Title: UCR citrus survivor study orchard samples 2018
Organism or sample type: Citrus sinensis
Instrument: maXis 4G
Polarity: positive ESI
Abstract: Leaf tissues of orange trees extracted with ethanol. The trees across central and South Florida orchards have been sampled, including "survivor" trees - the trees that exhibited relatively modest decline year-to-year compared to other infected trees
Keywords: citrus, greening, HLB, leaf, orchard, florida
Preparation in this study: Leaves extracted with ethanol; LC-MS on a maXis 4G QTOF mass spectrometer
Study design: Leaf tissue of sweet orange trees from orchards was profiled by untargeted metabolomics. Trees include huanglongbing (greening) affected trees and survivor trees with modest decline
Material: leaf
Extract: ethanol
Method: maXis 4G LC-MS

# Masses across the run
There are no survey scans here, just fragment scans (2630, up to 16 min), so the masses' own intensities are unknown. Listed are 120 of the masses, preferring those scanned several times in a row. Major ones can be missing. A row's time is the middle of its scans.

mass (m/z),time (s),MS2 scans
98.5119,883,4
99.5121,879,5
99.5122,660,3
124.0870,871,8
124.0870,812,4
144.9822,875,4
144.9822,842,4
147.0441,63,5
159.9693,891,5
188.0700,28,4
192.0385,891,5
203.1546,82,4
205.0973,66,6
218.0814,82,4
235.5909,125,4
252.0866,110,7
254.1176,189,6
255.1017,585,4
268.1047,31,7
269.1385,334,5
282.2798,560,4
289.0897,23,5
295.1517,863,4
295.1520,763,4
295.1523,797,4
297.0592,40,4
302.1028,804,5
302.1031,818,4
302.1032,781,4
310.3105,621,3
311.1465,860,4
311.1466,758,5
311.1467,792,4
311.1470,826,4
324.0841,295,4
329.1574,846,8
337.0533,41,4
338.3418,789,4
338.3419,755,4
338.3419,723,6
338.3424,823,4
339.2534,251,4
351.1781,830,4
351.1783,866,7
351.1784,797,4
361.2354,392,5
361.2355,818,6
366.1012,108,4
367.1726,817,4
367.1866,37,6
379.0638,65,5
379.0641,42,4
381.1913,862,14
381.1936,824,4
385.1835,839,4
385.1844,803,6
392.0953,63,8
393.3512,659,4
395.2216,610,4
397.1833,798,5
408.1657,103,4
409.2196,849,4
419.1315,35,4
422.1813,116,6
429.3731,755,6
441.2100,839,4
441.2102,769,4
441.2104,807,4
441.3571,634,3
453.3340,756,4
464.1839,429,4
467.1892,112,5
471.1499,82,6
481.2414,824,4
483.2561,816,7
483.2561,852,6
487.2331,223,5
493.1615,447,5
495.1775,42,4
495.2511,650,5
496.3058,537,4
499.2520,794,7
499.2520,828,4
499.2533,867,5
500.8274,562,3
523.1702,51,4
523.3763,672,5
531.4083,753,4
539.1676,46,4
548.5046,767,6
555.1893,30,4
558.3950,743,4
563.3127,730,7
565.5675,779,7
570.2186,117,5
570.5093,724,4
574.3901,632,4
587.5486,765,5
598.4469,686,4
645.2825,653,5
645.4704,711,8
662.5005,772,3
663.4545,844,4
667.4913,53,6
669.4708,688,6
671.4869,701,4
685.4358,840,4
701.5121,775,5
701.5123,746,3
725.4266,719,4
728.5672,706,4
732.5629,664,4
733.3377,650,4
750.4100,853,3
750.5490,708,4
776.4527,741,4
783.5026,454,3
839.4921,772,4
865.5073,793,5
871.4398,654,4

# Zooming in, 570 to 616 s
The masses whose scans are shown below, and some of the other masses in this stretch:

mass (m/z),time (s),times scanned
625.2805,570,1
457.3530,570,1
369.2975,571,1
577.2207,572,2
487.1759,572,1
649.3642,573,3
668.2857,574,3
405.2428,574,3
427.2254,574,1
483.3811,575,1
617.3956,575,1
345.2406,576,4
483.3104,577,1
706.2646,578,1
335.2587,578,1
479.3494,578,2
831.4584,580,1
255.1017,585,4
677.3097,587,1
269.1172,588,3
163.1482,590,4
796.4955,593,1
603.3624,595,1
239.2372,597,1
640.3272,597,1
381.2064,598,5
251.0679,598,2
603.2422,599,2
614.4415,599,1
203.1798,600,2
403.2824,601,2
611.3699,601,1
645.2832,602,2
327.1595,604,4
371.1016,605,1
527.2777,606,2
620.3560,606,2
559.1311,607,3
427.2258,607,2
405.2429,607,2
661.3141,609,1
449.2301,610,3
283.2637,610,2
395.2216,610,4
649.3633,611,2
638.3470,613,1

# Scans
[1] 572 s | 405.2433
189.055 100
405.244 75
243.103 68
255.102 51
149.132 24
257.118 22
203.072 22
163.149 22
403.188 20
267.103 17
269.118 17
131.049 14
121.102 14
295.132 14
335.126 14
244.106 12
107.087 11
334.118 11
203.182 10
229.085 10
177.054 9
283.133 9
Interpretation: Low-mass fragments fit 149.132 C11H17+, 121.102 C9H13+.

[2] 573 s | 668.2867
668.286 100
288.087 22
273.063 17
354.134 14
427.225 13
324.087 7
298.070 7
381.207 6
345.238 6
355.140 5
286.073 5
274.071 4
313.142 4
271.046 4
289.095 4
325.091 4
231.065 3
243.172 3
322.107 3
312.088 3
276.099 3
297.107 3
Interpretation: [M+H]+ of C39H41NO9; a weak lead is C=CC(C)(C)c1cc2c(O)c3c(c(C(C)(C)C=C)c2oc1=O)OC(C)(C)CC3c1c(OC)cc(O)c2c(=O)c3ccc(O)c(OC)c3[nH]c12 or something close to it. Likely class: Quinolines and derivatives.
Candidates for C39H41NO9 [M+H]+, with the chance of each:
C=CC(C)(C)c1cc2c(O)c3c(c(C(C)(C)C=C)c2oc1=O)OC(C)(C)CC3c1c(OC)cc(O)c2c(=O)c3ccc(O)c(OC)c3[nH]c12, p=0.26
not listed, p=0.74
Fragment ions:
668.286 C39H42NO9+ (precursor)
427.225 C29H31O3+
381.207 C24H29O4+
354.134 C20H20NO5+
325.091 C15H17O8+
324.087 C18H14NO5+
322.107 C19H16NO4+
313.142 C19H21O4+
312.088 C17H14NO5+
298.070 C16H12NO5+
289.095 C15H15NO5+•
288.087 C15H14NO5+
276.099 C15H16O5+•
274.071 C14H12NO5+
273.063 C14H11NO5+•
271.046 C14H9NO5+•
231.065 C13H11O4+

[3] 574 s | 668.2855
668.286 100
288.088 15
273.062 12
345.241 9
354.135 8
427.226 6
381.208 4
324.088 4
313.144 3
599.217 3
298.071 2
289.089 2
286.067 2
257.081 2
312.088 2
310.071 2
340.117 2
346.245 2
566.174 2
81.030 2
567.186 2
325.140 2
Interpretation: [M+H]+ of C39H41NO9; a weak lead is C=CC(C)(C)c1cc2c(O)c3c(c(C(C)(C)C=C)c2oc1=O)OC(C)(C)CC3c1c(OC)cc(O)c2c(=O)c3ccc(O)c(OC)c3[nH]c12 or something close to it. Likely class: Quinolines and derivatives.
Candidates for C39H41NO9 [M+H]+, with the chance of each:
C=CC(C)(C)c1cc2c(O)c3c(c(C(C)(C)C=C)c2oc1=O)OC(C)(C)CC3c1c(OC)cc(O)c2c(=O)c3ccc(O)c(OC)c3[nH]c12, p=0.26
not listed, p=0.74
Fragment ions:
668.286 C39H42NO9+ (precursor)
599.217 C34H33NO9+•
567.186 C33H29NO8+•
427.226 C29H31O3+
381.208 C27H27NO+•
354.135 C20H20NO5+
345.241 C22H33O3+
340.117 C19H18NO5+
324.088 C18H14NO5+
313.144 C19H21O4+
312.088 C17H14NO5+
310.071 C17H12NO5+
298.071 C16H12NO5+
288.088 C15H14NO5+
286.067 C12H14O8+•
273.062 C14H11NO5+•
257.081 C15H13O4+

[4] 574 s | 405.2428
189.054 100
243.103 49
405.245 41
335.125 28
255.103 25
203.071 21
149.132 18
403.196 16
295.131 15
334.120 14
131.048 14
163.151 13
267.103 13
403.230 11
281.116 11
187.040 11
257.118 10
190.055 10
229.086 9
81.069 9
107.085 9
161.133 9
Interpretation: Low-mass fragments fit 161.133 C12H17+, 149.132 C11H17+, 107.085 C8H11+, 81.069 C6H9+.

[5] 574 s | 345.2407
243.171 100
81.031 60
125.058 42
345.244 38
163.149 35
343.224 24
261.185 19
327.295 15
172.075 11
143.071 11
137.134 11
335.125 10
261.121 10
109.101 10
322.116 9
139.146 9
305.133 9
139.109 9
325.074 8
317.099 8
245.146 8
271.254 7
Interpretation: Ion formula C22H33O3+; adduct and structure open. Possibly formed in the source. Much of the strong signal is not assigned to this ion.

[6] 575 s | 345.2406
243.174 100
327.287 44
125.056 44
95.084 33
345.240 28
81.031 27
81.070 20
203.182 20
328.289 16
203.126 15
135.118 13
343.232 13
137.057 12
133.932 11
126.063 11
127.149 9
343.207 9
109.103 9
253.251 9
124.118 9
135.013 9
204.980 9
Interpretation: Ion formula C22H33O3+; adduct and structure open. Possibly formed in the source. Much of the strong signal is not assigned to this ion.

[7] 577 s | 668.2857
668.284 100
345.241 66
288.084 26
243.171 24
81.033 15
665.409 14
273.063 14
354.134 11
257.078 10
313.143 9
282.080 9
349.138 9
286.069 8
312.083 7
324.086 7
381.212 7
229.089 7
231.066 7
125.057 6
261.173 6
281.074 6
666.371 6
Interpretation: C39H42NO9+; most likely C39H41NO9 as [M+H]+. No structure assigned. Likely class: Quinolines and derivatives. This scan alone may not settle the call.
Candidates for C39H41NO9 [M+H]+, with the chance of each:
C=CC(C)(C)c1cc2c(O)c3c(c(C(C)(C)C=C)c2oc1=O)OC(C)(C)CC3c1c(OC)cc(O)c2c(=O)c3ccc(O)c(OC)c3[nH]c12, p=0.23
not listed, p=0.77
Fragment ions:
668.284 C39H42NO9+ (precursor)
354.134 C20H20NO5+
349.138 C14H23NO9+•
345.241 C22H33O3+
324.086 C18H14NO5+
313.143 C19H21O4+
312.083 C14H16O8+•
288.084 C12H16O8+•
286.069 C12H14O8+•
273.063 C14H11NO5+•
229.089 C17H11N+•
81.033 C5H5O+

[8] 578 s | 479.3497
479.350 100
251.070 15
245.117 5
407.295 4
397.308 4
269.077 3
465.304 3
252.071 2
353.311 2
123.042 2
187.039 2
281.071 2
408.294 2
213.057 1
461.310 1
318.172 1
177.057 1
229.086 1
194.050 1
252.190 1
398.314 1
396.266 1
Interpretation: Tentative composition C30H48NaO3+.

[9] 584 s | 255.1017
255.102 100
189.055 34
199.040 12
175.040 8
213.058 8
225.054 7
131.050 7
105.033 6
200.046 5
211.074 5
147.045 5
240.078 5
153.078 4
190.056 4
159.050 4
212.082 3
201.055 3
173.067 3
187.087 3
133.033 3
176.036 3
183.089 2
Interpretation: Ion formula C16H15O3+; adduct and structure open. This scan alone may not settle the call.
Candidates for C16H14O3 [M+H]+, with the chance of each:
3-(alpha,alpha-dimethylallyl)psoralen, C=CC(C)(C)c1cc2cc3ccoc3cc2oc1=O, p=0.09
6-(2,2-dimethylcyclopropyl)furo[3,2-g]chromen-7-one, CC1(C)CC1c1cc2cc3ccoc3cc2oc1=O, p=0.04
not listed, p=0.87
Fragment ions:
255.102 C16H15O3+ (precursor)
240.078 C15H12O3+•
225.054 C14H9O3+ loss of C2H6
201.055 C12H9O3+ loss of C4H6
189.055 C11H9O3+ loss of C5H6
175.040 C10H7O3+ loss of C6H8
131.050 C9H7O+
105.033 C7H5O+

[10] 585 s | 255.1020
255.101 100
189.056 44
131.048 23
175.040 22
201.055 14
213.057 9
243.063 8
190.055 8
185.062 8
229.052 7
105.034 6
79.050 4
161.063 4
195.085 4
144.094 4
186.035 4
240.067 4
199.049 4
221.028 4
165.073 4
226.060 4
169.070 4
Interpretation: Tentative composition C16H15O3+.

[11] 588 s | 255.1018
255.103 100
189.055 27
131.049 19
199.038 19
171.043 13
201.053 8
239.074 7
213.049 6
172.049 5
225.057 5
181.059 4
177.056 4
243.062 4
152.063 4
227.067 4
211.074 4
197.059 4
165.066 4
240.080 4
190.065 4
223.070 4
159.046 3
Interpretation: [M+H]+ of C16H14O3; best candidate, uncertain: 3-(alpha,alpha-dimethylallyl)psoralen, C=CC(C)(C)c1cc2cc3ccoc3cc2oc1=O. Likely class: Coumarins and derivatives.
Candidates for C16H14O3 [M+H]+, with the chance of each:
3-(alpha,alpha-dimethylallyl)psoralen, C=CC(C)(C)c1cc2cc3ccoc3cc2oc1=O, p=0.58
6-(2,2-dimethylcyclopropyl)furo[3,2-g]chromen-7-one, CC1(C)CC1c1cc2cc3ccoc3cc2oc1=O, p=0.05
not listed, p=0.37
Fragment ions:
255.103 C16H15O3+ (precursor)
199.038 C12H7O3+ loss of C4H8
197.059 C13H9O2+ loss of C3H6O
189.055 C11H9O3+ loss of C5H6
171.043 C11H7O2+ loss of C5H8O
152.063 C12H8+•
131.049 C9H7O+

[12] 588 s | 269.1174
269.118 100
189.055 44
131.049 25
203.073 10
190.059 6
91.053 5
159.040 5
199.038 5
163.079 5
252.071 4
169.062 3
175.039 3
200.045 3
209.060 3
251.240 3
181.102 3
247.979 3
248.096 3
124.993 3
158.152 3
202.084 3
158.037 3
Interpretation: Tentative composition C17H17O3+.
Fragment ions:
269.118 C17H17O3+ (precursor)
209.060 C14H9O2+ loss of C3H8O
199.038 C12H7O3+ loss of C5H10
189.055 C11H9O3+ loss of C6H8
181.102 C14H13+ loss of C3H4O3
175.039 C10H7O3+ loss of C7H10
131.049 C9H7O+

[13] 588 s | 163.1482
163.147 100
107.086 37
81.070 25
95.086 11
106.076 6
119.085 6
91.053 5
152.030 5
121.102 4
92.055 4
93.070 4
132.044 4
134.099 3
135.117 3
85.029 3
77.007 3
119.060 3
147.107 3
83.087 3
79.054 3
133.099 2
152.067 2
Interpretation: Ion formula C12H19+; adduct and structure open. This scan alone may not settle the call.
Fragment ions:
163.147 C12H19+ (precursor)
135.117 C10H15+ loss of C2H4
121.102 C9H13+ loss of C3H6
119.085 C9H11+ loss of C3H8
107.086 C8H11+ loss of C4H8
95.086 C7H11+ loss of C5H8
93.070 C7H9+ loss of C5H10
81.070 C6H9+ loss of C6H10
79.054 C6H7+ loss of C6H12

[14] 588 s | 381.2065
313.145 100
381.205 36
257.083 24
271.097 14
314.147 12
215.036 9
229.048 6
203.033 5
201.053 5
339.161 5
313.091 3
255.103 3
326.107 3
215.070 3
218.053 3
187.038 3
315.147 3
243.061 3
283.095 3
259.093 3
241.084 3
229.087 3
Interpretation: C24H29O4+; most likely C24H28O4 as [M+H]+. No structure assigned. This scan alone may not settle the call.
Fragment ions:
381.205 C24H29O4+ (precursor)
313.145 C19H21O4+ loss of C5H8
271.097 C16H15O4+
229.048 C13H9O4+
203.033 C11H7O4+

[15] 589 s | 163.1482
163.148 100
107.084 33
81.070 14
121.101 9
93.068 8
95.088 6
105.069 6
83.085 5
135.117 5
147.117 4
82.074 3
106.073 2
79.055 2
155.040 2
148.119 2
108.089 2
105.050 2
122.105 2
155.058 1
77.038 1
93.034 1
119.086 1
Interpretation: Ion formula C12H19+; adduct and structure open. This scan alone may not settle the call.

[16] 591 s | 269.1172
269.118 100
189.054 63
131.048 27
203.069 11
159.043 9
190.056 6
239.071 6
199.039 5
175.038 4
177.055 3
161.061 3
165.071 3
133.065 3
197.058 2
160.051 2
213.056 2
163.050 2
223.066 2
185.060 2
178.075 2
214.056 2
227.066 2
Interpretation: Tentative composition C17H17O3+. This scan alone may not settle the call.
Fragment ions:
269.118 C17H17O3+ (precursor)
239.071 C15H11O3+ loss of C2H6
203.069 C12H11O3+ loss of C5H6
199.039 C12H7O3+ loss of C5H10
189.054 C11H9O3+ loss of C6H8
177.055 C10H9O3+ loss of C7H8
175.038 C10H7O3+ loss of C7H10
165.071 C13H9+
159.043 C10H7O2+
133.065 C9H9O+

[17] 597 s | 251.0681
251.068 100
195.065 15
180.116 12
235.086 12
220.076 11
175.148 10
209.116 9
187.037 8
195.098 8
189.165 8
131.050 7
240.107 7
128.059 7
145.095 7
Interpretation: Ion formula C14H12NaO3+; adduct and structure open. Another ion of the same compound would help confirm this.

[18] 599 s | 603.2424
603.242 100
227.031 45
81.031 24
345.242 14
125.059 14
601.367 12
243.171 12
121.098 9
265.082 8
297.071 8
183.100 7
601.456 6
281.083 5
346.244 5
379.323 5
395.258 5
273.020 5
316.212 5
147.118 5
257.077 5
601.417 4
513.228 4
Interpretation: Tentative composition C29H40NaO12+.
Fragment ions:
603.242 C29H40NaO12+ (precursor)
395.258 C26H35O3+
345.242 C22H33O3+
281.083 C8H18NaO9+
243.171 C15H24NaO+
227.031 C11H8NaO4+
183.100 C8H16NaO3+
125.059 C7H9O2+
81.031 C3H6NaO+

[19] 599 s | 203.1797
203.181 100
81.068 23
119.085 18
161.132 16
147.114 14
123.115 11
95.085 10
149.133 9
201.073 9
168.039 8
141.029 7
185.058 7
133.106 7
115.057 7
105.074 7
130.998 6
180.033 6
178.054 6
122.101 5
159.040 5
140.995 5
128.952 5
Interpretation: Neutral losses: C3H6 to 161.132. Low-mass fragments fit 161.132 C12H17+, 149.133 C11H17+, 119.085 C9H11+, 95.085 C7H11+.

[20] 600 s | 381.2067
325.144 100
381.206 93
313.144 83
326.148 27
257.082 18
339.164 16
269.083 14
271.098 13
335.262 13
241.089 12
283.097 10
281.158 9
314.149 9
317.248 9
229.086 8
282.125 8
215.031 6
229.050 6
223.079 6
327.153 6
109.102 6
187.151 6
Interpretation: Likely Clausarin, C=CC(C)(C)c1cc2c(O)c3c(c(C(C)(C)C=C)c2oc1=O)OC(C)(C)C=C3 or a close isomer (C24H28O4, [M+H]+). Likely class: Coumarins and derivatives. This scan alone may not settle the call.
Candidates for C24H28O4 [M+H]+, with the chance of each:
Clausarin, C=CC(C)(C)c1cc2c(O)c3c(c(C(C)(C)C=C)c2oc1=O)OC(C)(C)C=C3, p=0.10
not listed, p=0.90
Fragment ions:
381.206 C24H29O4+ (precursor)
325.144 C20H21O4+ loss of C4H8
313.144 C19H21O4+ loss of C5H8
283.097 C17H15O4+ loss of C7H14
257.082 C15H13O4+
229.086 C14H13O3+
229.050 C13H9O4+
109.102 C8H13+

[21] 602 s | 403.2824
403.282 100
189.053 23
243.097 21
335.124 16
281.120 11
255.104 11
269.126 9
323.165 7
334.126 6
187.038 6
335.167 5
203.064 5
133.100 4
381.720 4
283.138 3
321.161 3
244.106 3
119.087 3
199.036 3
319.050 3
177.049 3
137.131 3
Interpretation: Tentative composition C23H40NaO4+. Another ion of the same compound would help confirm this.

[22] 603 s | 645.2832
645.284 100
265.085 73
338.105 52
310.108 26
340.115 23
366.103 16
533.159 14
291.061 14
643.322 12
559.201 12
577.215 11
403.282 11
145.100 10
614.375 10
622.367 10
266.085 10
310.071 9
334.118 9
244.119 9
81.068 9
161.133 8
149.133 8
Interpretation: Low-mass fragments fit 161.133 C12H17+.

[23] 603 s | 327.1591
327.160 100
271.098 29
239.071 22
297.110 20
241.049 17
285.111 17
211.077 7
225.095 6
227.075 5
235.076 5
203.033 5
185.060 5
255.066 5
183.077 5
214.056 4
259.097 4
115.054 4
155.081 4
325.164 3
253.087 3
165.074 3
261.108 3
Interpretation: Ion formula C20H23O4+; adduct and structure open. This scan alone may not settle the call.

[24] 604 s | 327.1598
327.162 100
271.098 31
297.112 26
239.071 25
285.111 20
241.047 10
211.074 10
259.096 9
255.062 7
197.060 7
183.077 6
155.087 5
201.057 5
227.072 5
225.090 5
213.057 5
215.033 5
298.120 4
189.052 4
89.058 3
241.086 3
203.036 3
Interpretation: Neutral losses: C5H8 to 259.096.

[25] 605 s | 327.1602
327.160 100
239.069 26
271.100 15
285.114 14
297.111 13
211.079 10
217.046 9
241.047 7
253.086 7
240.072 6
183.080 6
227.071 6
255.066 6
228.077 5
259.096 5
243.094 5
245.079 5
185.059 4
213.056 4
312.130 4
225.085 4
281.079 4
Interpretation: Ion formula C20H23O4+; adduct and structure open. This scan alone may not settle the call.

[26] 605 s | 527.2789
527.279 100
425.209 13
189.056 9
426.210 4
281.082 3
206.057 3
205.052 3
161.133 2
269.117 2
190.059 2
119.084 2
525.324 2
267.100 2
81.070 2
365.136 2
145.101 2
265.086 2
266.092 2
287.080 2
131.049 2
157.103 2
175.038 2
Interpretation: Low-mass fragments fit 161.133 C12H17+, 145.101 C11H13+, 81.070 C6H9+.

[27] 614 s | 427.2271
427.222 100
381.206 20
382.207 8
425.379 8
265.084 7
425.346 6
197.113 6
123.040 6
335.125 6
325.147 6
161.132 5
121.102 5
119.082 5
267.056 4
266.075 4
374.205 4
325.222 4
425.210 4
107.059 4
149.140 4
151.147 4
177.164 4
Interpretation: Neutral losses: CH3NO to 382.207. Low-mass fragments fit 161.132 C12H17+, 149.140 C5H17N4O+.

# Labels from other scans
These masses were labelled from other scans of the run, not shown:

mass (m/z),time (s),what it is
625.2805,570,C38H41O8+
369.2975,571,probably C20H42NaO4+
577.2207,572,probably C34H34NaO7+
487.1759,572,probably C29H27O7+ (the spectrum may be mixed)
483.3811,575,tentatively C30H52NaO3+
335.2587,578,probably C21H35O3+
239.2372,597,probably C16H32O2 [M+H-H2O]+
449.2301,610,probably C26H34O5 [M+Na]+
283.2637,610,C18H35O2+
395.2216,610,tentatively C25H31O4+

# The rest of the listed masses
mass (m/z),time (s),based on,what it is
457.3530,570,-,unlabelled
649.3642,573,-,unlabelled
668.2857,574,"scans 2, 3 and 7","tentatively C=CC(C)(C)c1cc2c(O)c3c(c(C(C)(C)C=C)c2oc1=O)OC(C)(C)CC3c1c(OC)cc(O)c2c(=O)c3ccc(O)c(OC)c3[nH]c12 or an isomer, C39H41NO9 [M+H]+"
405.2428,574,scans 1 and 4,unlabelled
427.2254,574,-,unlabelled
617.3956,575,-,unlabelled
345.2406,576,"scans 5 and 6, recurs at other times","probably C22H33O3+ (the spectrum may be mixed) (perhaps background, or a peak's tail)"
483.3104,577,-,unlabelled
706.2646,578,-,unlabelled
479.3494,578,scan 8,tentatively C30H48NaO3+
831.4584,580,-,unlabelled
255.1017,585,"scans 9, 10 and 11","tentatively 3-(alpha,alpha-dimethylallyl)psoralen, C16H14O3 [M+H]+"
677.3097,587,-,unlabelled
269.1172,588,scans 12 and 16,tentatively C17H17O3+
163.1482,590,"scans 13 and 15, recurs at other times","probably C12H19+ (perhaps background, or a peak's tail)"
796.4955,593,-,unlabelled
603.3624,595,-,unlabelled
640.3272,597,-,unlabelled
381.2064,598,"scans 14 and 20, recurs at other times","likely Clausarin or an isomer, C24H28O4 [M+H]+ (perhaps background, or a peak's tail)"
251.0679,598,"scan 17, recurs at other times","probably C14H12NaO3+ (perhaps background, or a peak's tail)"
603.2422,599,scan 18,tentatively C29H40NaO12+
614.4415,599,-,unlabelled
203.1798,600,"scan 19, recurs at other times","unlabelled (perhaps background, or a peak's tail)"
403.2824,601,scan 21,tentatively C23H40NaO4+
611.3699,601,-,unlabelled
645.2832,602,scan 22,unlabelled
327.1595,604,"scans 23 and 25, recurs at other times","probably C20H23O4+ (perhaps background, or a peak's tail)"
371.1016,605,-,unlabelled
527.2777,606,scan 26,unlabelled
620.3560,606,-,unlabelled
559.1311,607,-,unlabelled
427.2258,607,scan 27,unlabelled
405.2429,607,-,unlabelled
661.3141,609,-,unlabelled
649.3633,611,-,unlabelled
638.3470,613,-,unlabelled